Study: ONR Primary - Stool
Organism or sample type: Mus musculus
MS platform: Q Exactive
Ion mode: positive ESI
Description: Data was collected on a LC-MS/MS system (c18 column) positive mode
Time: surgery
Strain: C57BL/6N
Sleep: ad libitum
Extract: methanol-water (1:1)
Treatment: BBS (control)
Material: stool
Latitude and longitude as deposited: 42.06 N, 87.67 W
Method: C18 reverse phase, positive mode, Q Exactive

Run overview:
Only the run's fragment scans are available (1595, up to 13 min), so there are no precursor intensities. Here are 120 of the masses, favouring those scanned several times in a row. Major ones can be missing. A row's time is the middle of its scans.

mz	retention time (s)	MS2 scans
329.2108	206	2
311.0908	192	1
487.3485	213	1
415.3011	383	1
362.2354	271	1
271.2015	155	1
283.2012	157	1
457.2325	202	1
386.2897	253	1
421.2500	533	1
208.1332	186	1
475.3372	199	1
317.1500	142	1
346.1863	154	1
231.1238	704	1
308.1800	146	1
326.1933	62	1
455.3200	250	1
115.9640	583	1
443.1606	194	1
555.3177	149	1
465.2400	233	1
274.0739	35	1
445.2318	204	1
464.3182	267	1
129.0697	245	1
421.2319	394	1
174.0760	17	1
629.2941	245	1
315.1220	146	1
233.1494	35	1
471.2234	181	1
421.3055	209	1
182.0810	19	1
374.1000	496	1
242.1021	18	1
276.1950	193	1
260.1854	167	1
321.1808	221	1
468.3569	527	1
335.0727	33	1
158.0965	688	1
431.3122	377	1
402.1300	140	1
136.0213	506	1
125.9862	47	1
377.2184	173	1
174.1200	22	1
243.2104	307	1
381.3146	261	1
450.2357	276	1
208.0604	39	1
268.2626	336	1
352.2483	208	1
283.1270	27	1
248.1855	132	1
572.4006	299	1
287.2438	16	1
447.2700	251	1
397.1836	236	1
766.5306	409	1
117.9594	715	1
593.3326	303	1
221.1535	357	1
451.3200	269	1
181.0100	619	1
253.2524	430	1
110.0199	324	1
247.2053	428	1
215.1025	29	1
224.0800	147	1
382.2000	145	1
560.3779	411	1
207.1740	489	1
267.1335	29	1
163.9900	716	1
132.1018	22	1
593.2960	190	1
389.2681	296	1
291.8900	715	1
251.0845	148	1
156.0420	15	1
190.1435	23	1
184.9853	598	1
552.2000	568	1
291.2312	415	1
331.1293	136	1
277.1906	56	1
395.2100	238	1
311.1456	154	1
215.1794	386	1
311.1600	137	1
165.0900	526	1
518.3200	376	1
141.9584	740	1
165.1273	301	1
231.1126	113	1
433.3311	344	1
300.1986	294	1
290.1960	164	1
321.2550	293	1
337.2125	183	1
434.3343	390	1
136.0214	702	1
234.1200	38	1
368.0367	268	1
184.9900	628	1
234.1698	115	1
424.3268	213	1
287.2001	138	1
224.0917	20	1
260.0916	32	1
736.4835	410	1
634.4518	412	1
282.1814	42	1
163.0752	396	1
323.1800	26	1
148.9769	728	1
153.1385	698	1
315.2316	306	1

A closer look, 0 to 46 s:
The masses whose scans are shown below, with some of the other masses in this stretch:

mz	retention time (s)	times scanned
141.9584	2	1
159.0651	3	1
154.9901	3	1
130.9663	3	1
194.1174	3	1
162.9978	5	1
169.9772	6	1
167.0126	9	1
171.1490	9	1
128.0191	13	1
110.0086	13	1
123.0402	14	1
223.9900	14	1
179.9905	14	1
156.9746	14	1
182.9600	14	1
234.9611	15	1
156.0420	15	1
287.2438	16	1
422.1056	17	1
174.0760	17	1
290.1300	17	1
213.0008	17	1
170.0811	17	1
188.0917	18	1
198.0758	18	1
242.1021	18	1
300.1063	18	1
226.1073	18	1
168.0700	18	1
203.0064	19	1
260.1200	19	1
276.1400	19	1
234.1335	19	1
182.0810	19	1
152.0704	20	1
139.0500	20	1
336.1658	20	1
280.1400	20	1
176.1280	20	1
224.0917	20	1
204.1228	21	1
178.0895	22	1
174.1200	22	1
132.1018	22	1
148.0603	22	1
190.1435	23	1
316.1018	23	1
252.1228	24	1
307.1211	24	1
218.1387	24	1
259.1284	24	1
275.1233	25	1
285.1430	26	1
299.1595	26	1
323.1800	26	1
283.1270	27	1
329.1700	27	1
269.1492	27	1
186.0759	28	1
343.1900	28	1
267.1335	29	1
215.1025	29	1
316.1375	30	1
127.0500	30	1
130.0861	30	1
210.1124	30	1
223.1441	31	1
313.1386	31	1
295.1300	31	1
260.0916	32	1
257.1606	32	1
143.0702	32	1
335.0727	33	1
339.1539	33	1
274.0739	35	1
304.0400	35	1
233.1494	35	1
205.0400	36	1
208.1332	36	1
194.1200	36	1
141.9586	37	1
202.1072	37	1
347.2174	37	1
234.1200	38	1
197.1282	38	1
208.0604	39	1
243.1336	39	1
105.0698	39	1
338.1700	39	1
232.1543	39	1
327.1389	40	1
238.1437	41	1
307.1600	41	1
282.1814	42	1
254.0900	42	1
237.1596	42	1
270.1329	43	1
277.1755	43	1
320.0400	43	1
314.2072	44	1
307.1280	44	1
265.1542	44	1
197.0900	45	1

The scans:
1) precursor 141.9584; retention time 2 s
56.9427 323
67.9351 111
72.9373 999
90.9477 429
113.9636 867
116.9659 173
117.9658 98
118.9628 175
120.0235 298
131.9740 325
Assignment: Reads as inorganic or metal-containing ion.

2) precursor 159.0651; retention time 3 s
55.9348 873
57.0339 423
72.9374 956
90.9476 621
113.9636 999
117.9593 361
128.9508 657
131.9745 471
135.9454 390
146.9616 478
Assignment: Reads as inorganic or metal-containing ion. This scan alone may not settle the call.

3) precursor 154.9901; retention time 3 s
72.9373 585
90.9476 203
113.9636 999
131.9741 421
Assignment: Reads as inorganic or metal-containing ion.

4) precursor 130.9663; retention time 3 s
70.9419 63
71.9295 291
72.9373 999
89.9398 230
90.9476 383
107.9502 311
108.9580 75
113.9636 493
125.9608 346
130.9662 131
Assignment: Reads as inorganic or metal-containing ion.

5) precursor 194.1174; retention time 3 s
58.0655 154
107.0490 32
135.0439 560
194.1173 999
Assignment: [M]+ of C11H16NO2; a weak lead is (4-carboxyphenyl)methyl-trimethylazanium, C[N+](C)(C)Cc1ccc(C(=O)O)cc1 or something close to it.
Annotated peaks:
  194.1173 C11H16NO2+ precursor
  135.0439 C8H7O2+ (loss of C3H9N)
  107.0490 C7H7O+ (loss of C4H9NO)
  58.0655 C3H8N+
Chance of each structure for C11H16NO2 [M]+:
  0.35 (4-carboxyphenyl)methyl-trimethylazanium, C[N+](C)(C)Cc1ccc(C(=O)O)cc1
  0.06 (3-carboxyphenyl)methyl-trimethylazanium, C[N+](C)(C)Cc1cccc(C(=O)O)c1
  0.59 none of these

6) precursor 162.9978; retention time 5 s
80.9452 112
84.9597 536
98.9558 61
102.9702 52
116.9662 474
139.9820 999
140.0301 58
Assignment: Reads as inorganic or metal-containing ion. This scan alone may not settle the call.

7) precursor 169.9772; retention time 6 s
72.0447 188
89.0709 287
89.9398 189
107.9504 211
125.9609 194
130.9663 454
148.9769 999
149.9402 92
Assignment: Reads as inorganic or metal-containing ion.

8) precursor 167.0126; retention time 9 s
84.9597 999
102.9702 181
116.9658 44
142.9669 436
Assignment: Reads as inorganic or metal-containing ion.

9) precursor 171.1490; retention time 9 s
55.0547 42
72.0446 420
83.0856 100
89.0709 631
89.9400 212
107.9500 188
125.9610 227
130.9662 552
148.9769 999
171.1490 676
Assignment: Tentative composition C9H19N2O+. Some main peaks are unassigned, so the spectrum may be mixed.

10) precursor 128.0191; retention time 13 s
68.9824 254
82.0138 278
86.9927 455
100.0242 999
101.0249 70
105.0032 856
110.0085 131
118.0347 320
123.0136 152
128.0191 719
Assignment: Probably not a sample metabolite as such: magnesium adduct ion, MgC3H6NO3+.

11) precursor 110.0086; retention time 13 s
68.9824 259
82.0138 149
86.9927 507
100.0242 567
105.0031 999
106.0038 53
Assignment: Probably not a sample metabolite as such: magnesium adduct ion, MgC3H4NO2+.

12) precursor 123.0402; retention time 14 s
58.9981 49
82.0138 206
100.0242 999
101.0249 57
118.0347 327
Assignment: Probably not a sample metabolite as such: magnesium adduct ion, MgC4H7N2O+.

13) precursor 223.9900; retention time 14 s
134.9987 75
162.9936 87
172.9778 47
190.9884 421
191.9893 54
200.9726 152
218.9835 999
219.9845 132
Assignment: Reads as metal adduct ion.

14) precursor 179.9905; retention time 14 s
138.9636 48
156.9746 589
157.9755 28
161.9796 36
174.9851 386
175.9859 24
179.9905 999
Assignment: Reads as inorganic or metal-containing ion.

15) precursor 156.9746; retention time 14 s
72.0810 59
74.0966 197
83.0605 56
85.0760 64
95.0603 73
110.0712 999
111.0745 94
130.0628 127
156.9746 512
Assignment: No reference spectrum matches. No formula scored well.

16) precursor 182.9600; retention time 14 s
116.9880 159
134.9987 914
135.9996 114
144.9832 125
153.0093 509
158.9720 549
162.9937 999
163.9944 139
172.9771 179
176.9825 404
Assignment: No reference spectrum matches. No formula scored well.

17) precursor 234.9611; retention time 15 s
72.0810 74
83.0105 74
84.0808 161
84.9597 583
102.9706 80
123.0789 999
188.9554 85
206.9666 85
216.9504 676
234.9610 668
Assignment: Reads as inorganic or metal-containing ion. This scan alone may not settle the call.

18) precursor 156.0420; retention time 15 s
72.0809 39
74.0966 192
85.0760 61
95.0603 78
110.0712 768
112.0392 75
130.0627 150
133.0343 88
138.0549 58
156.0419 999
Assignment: Reads as inorganic or metal-containing ion. This scan alone may not settle the call.

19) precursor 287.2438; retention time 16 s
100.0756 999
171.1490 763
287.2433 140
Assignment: Likely N1,N12-Diacetylspermine, CC(=O)NCCCNCCCCNCCCNC(C)=O (C14H30N4O2, [M+H]+).
Annotated peaks:
  287.2433 C14H31N4O2+ precursor
  171.1490 C9H19N2O+
  100.0756 C5H10NO+
Chance of each structure for C14H30N4O2 [M+H]+:
  0.73 N1,N12-Diacetylspermine, CC(=O)NCCCNCCCCNCCCNC(C)=O
  0.27 none of these

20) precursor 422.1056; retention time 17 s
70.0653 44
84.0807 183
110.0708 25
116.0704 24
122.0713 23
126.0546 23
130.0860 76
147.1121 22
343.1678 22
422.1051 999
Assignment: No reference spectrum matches. No formula scored well. Small ions: 147.1121 C6H15N2O2+, 130.0860 C6H12NO2+, 122.0713 C6H8N3+, 116.0704 C5H10NO2+, 110.0708 C5H8N3+, 84.0807 C5H10N+, 70.0653 C4H8N+.

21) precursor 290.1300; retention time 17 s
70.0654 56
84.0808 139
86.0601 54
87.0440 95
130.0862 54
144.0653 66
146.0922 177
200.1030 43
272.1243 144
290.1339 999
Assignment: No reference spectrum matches. No formula scored well. Small ions: 87.0440 C4H7O2+, 86.0601 C4H8NO+, 84.0808 C5H10N+, 70.0654 C4H8N+.

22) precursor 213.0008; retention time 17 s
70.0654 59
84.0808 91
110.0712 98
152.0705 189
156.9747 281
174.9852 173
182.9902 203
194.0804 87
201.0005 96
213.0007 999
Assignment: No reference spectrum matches. No formula scored well. Losses from the precursor: CH2O to 182.9902.

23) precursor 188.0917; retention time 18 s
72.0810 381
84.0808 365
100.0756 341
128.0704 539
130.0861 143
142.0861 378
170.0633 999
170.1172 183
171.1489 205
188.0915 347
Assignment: Likely formula C8H13NO4 ([M+H]+, ion C8H14NO4+).
Annotated peaks:
  188.0915 C8H14NO4+ precursor
  142.0861 C7H12NO2+ (loss of CH2O2)
  130.0861 C6H12NO2+ (loss of C2H2O2)
  128.0704 C6H10NO2+ (loss of C2H4O2)
  100.0756 C5H10NO+ (loss of C3H4O3)
  84.0808 C5H10N+
  72.0810 C4H10N+

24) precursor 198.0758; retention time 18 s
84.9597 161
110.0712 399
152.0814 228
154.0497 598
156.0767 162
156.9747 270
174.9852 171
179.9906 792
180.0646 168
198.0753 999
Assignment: Ion formula C9H12NO4+; adduct and structure open. This scan alone may not settle the call.

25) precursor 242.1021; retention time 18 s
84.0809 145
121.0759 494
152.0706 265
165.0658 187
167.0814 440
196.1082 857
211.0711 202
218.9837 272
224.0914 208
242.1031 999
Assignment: Ion formula C11H16NO5+; adduct and structure open. This scan alone may not settle the call.

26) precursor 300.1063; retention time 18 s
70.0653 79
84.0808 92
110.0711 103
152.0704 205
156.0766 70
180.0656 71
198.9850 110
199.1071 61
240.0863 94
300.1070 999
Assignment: Tentative composition C11H19NNaO7+. This ion alone may not settle the call.
Annotated peaks:
  300.1070 C11H19NNaO7+ precursor
  240.0863 C11H14NO5+
  198.9850 C5H4NaO7+
  180.0656 C9H10NO3+
  152.0704 C8H10NO2+
  84.0808 C5H10N+
  70.0653 C4H8N+

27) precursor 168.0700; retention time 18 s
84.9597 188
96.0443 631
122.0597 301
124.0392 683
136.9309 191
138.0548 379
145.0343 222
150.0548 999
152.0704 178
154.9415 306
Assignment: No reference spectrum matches. No formula scored well.

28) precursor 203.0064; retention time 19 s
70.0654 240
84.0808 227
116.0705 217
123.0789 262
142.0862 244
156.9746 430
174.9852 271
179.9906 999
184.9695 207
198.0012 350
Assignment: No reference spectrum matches. No formula scored well.

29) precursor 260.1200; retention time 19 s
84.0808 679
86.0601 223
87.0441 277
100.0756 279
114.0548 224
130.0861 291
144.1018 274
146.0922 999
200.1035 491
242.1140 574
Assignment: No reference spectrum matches. No formula scored well. Small ions: 146.0922 C5H12N3O2+, 130.0861 C6H12NO2+, 100.0756 C5H10NO+, 87.0441 C4H7O2+, 86.0601 C4H8NO+.

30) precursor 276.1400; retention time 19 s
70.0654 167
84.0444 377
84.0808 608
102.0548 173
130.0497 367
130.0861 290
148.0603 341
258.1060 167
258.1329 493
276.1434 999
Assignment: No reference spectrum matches. No formula scored well. Small ions: 84.0808 C5H10N+, 84.0444 C4H6NO+, 70.0654 C4H8N+.

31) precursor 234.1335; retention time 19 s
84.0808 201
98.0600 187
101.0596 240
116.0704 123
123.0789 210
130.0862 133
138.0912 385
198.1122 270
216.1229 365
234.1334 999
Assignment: Ion formula C10H20NO5+; adduct and structure open.
Annotated peaks:
  234.1334 C10H20NO5+ precursor
  216.1229 C10H18NO4+ (loss of H2O)
  198.1122 C10H16NO3+ (loss of 2 H2O)
  138.0912 C8H12NO+
  130.0862 C6H12NO2+
  116.0704 C5H10NO2+
  101.0596 C5H9O2+
  98.0600 C5H8NO+
  84.0808 C5H10N+

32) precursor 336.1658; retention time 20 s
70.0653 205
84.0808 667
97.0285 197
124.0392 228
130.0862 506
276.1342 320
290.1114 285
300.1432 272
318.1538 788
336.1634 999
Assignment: Tentative composition C14H26NO8+. The call may need more than this one scan.
Annotated peaks:
  336.1634 C14H26NO8+ precursor
  318.1538 C14H24NO7+ (loss of H2O)
  300.1432 C14H22NO6+ (loss of 2 H2O)
  97.0285 C5H5O2+

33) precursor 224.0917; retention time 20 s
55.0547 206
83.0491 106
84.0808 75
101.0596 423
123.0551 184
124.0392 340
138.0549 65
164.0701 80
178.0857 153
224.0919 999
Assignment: Ion formula C11H14NO4+; adduct and structure open.
Annotated peaks:
  224.0919 C11H14NO4+ precursor
  178.0857 C10H12NO2+ (loss of CH2O2)
  164.0701 C9H10NO2+ (loss of C2H4O2)
  138.0549 C7H8NO2+ (loss of C4H6O2)
  124.0392 C6H6NO2+
  101.0596 C5H9O2+
  84.0808 C5H10N+
  83.0491 C5H7O+
  55.0547 C4H7+

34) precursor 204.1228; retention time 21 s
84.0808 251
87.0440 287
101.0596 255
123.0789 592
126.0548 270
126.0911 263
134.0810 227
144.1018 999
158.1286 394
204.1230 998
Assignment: Ion formula C9H18NO4+; adduct and structure open.
Annotated peaks:
  204.1230 C9H18NO4+ precursor
  144.1018 C7H14NO2+ (loss of C2H4O2)
  134.0810 C5H12NO3+ (loss of C4H6O)
  126.0911 C7H12NO+ (loss of C2H6O3)
  126.0548 C6H8NO2+
  101.0596 C5H9O2+
  87.0440 C4H7O2+
  84.0808 C5H10N+

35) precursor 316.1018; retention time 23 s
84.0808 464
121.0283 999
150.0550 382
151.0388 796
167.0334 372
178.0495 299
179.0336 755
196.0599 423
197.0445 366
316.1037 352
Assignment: Tentative composition C13H18NO8+.
Annotated peaks:
  316.1037 C13H18NO8+ precursor
  197.0445 C9H9O5+
  196.0599 C9H10NO4+
  179.0336 C9H7O4+
  178.0495 C9H8NO3+
  167.0334 C8H7O4+
  151.0388 C8H7O3+
  150.0550 C8H8NO2+
  121.0283 C7H5O2+
  84.0808 C5H10N+
Chance of each structure for C13H19NO9 [M+H-H2O]+:
  0.12 5-N-Acetyl-9-O-acetyl-2-deoxy-2,3-didehydro-neuraminic acid, CC(=O)NC1C(O)C=C(C(=O)O)OC1C(O)C(O)COC(C)=O
  0.88 none of these

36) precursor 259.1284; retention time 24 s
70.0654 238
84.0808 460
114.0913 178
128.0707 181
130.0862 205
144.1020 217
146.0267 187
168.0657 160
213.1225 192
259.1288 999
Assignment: Tentative composition C11H19N2O5+.
Annotated peaks:
  259.1288 C11H19N2O5+ precursor
  213.1225 C10H17N2O3+ (loss of CH2O2)
  168.0657 C8H10NO3+ (loss of C3H9NO2)
  144.1020 C7H14NO2+
  130.0862 C6H12NO2+
  128.0707 C6H10NO2+
  114.0913 C6H12NO+
  84.0808 C5H10N+
  70.0654 C4H8N+

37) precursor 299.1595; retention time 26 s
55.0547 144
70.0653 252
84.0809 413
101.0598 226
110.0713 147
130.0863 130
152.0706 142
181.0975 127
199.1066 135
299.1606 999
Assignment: Ion formula C14H23N2O5+; adduct and structure open.
Annotated peaks:
  299.1606 C14H23N2O5+ precursor
  181.0975 C9H13N2O2+
  152.0706 C8H10NO2+
  130.0863 C6H12NO2+
  101.0598 C5H9O2+
  84.0809 C5H10N+
  70.0653 C4H8N+
  55.0547 C4H7+

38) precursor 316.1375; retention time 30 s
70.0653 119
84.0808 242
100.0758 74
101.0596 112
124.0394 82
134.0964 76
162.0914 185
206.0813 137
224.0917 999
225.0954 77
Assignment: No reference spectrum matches. Candidate ion formulas, none certain: C14H22NO7+ 0.21. Small ions: 134.0964 C9H12N+, 124.0394 C6H6NO2+, 101.0596 C5H9O2+, 100.0758 C5H10NO+, 84.0808 C5H10N+, 70.0653 C4H8N+.

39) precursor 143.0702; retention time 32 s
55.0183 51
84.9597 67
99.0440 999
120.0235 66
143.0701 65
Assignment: Ion formula C7H11O3+; adduct and structure open. Possibly formed in the source.
Annotated peaks:
  143.0701 C7H11O3+ precursor
  99.0440 C5H7O2+ (loss of C2H4O)
  55.0183 C3H3O+ (loss of C4H8O2)

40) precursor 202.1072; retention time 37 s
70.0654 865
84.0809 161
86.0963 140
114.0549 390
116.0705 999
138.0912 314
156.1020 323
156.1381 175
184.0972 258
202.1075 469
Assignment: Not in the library, but it fragments like 3-hydroxypentanoyl proline (CCC(O)CC(=O)N1CCCC1C(=O)O) offset by -14.0157 = -CH2. Ion C9H16NO4+, neutral C9H15NO4. Reads as one CH2 fewer (demethylated form or lower homolog). The link is tentative.
Annotated peaks:
  202.1075 C9H16NO4+ precursor
  184.0972 C9H14NO3+ (loss of H2O)
  156.1020 C8H14NO2+ (loss of CH2O2)
  138.0912 C8H12NO+ (loss of CH2O2 + H2O)
  116.0705 C5H10NO2+ (loss of C4H6O2)
  114.0549 C5H8NO2+ (loss of C4H8O2)
  70.0654 C4H8N+

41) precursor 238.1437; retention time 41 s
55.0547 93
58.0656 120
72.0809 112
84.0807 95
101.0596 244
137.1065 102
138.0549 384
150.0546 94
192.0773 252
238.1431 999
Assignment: Tentative composition C13H20NO3+.
Annotated peaks:
  238.1431 C13H20NO3+ precursor
  192.0773 C11H12O3+•
  150.0546 C8H8NO2+ (loss of C5H12O)
  138.0549 C7H8NO2+
  101.0596 C5H9O2+
  84.0807 C5H10N+
  72.0809 C4H10N+
  58.0656 C3H8N+
  55.0547 C4H7+

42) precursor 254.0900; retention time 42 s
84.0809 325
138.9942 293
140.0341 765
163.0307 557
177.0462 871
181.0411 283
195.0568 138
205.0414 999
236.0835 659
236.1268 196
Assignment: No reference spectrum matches. No formula scored well. Small ions: 84.0809 C5H10N+.

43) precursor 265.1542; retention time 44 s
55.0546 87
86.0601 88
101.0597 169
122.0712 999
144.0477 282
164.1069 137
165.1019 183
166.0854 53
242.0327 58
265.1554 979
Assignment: Tentative composition C14H21N2O3+. This ion alone may not settle the call.

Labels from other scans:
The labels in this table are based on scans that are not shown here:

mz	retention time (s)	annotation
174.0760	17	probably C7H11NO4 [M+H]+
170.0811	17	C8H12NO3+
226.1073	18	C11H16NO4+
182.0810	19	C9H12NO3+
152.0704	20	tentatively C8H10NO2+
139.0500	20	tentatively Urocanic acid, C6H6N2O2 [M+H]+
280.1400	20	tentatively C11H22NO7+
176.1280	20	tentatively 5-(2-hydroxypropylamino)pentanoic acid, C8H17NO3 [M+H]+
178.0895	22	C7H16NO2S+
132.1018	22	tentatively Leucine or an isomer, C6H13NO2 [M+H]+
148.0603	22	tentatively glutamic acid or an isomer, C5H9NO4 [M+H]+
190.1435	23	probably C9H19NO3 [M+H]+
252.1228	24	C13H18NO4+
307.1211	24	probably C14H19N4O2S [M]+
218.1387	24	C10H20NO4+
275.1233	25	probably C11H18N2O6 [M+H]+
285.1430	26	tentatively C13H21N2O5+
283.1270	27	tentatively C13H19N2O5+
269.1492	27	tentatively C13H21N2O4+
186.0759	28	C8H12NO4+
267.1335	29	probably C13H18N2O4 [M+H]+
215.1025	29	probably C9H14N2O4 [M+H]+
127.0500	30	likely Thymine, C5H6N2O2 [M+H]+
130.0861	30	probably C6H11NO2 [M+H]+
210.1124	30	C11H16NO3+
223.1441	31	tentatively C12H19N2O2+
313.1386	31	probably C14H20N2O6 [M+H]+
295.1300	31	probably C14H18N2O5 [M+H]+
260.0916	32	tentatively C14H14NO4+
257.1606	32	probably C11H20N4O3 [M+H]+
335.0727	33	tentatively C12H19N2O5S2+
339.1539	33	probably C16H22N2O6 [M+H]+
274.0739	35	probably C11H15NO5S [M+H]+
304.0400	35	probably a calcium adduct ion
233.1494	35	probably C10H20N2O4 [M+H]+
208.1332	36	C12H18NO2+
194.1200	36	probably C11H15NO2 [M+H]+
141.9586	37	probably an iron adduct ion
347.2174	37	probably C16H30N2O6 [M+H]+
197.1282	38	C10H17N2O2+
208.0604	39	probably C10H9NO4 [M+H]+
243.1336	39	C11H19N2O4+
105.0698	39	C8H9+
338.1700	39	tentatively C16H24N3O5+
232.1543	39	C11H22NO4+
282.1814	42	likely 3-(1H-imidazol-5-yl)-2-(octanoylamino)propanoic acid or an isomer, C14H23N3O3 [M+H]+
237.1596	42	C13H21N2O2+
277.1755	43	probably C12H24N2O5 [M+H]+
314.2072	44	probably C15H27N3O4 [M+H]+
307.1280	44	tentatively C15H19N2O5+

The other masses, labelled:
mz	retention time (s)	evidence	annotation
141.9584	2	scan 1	probably an inorganic or metal-containing ion
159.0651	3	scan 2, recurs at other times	probably an inorganic or metal-containing ion (perhaps background, or a peak's tail)
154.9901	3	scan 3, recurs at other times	probably an inorganic or metal-containing ion (perhaps background, or a peak's tail)
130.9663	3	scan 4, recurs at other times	probably an inorganic or metal-containing ion (perhaps background, or a peak's tail)
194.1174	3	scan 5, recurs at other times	tentatively (4-carboxyphenyl)methyl-trimethylazanium or an isomer, C11H16NO2 [M]+, usually a lab contaminant (perhaps background, or a peak's tail)
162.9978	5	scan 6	probably an inorganic or metal-containing ion
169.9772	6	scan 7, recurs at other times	probably an inorganic or metal-containing ion (perhaps background, or a peak's tail)
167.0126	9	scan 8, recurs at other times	probably an inorganic or metal-containing ion (perhaps background, or a peak's tail)
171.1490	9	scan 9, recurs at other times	tentatively C9H19N2O+ (the spectrum may be mixed) (perhaps background, or a peak's tail)
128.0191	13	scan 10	probably a magnesium adduct ion
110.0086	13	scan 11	probably a magnesium adduct ion
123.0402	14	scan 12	probably a magnesium adduct ion
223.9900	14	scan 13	probably a metal adduct ion
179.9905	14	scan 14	probably an inorganic or metal-containing ion
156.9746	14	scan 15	unknown
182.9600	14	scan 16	unknown
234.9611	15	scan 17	probably an inorganic or metal-containing ion
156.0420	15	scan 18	probably an inorganic or metal-containing ion
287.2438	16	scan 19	likely N1,N12-Diacetylspermine, C14H30N4O2 [M+H]+
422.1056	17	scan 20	unknown
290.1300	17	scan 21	unknown
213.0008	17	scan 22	unknown
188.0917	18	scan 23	probably C8H13NO4 [M+H]+
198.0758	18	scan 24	probably C9H12NO4+
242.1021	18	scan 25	probably C11H16NO5+
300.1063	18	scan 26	tentatively C11H19NNaO7+
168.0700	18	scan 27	unknown
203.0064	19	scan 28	unknown
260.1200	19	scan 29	unknown
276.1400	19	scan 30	unknown
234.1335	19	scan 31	C10H20NO5+
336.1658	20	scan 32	tentatively C14H26NO8+
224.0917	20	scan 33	C11H14NO4+
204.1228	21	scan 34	C9H18NO4+
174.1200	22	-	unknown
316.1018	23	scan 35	tentatively C13H18NO8+
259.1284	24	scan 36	tentatively C11H19N2O5+
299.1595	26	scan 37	C14H23N2O5+
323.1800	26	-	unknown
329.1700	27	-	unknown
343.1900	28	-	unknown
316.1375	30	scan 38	unknown
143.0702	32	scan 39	C7H11O3+
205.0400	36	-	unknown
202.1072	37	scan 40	C9H16NO4+
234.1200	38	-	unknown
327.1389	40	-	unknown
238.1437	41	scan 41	tentatively C13H20NO3+
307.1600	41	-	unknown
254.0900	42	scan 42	unknown
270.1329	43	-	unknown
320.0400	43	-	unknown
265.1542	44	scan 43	tentatively C14H21N2O3+
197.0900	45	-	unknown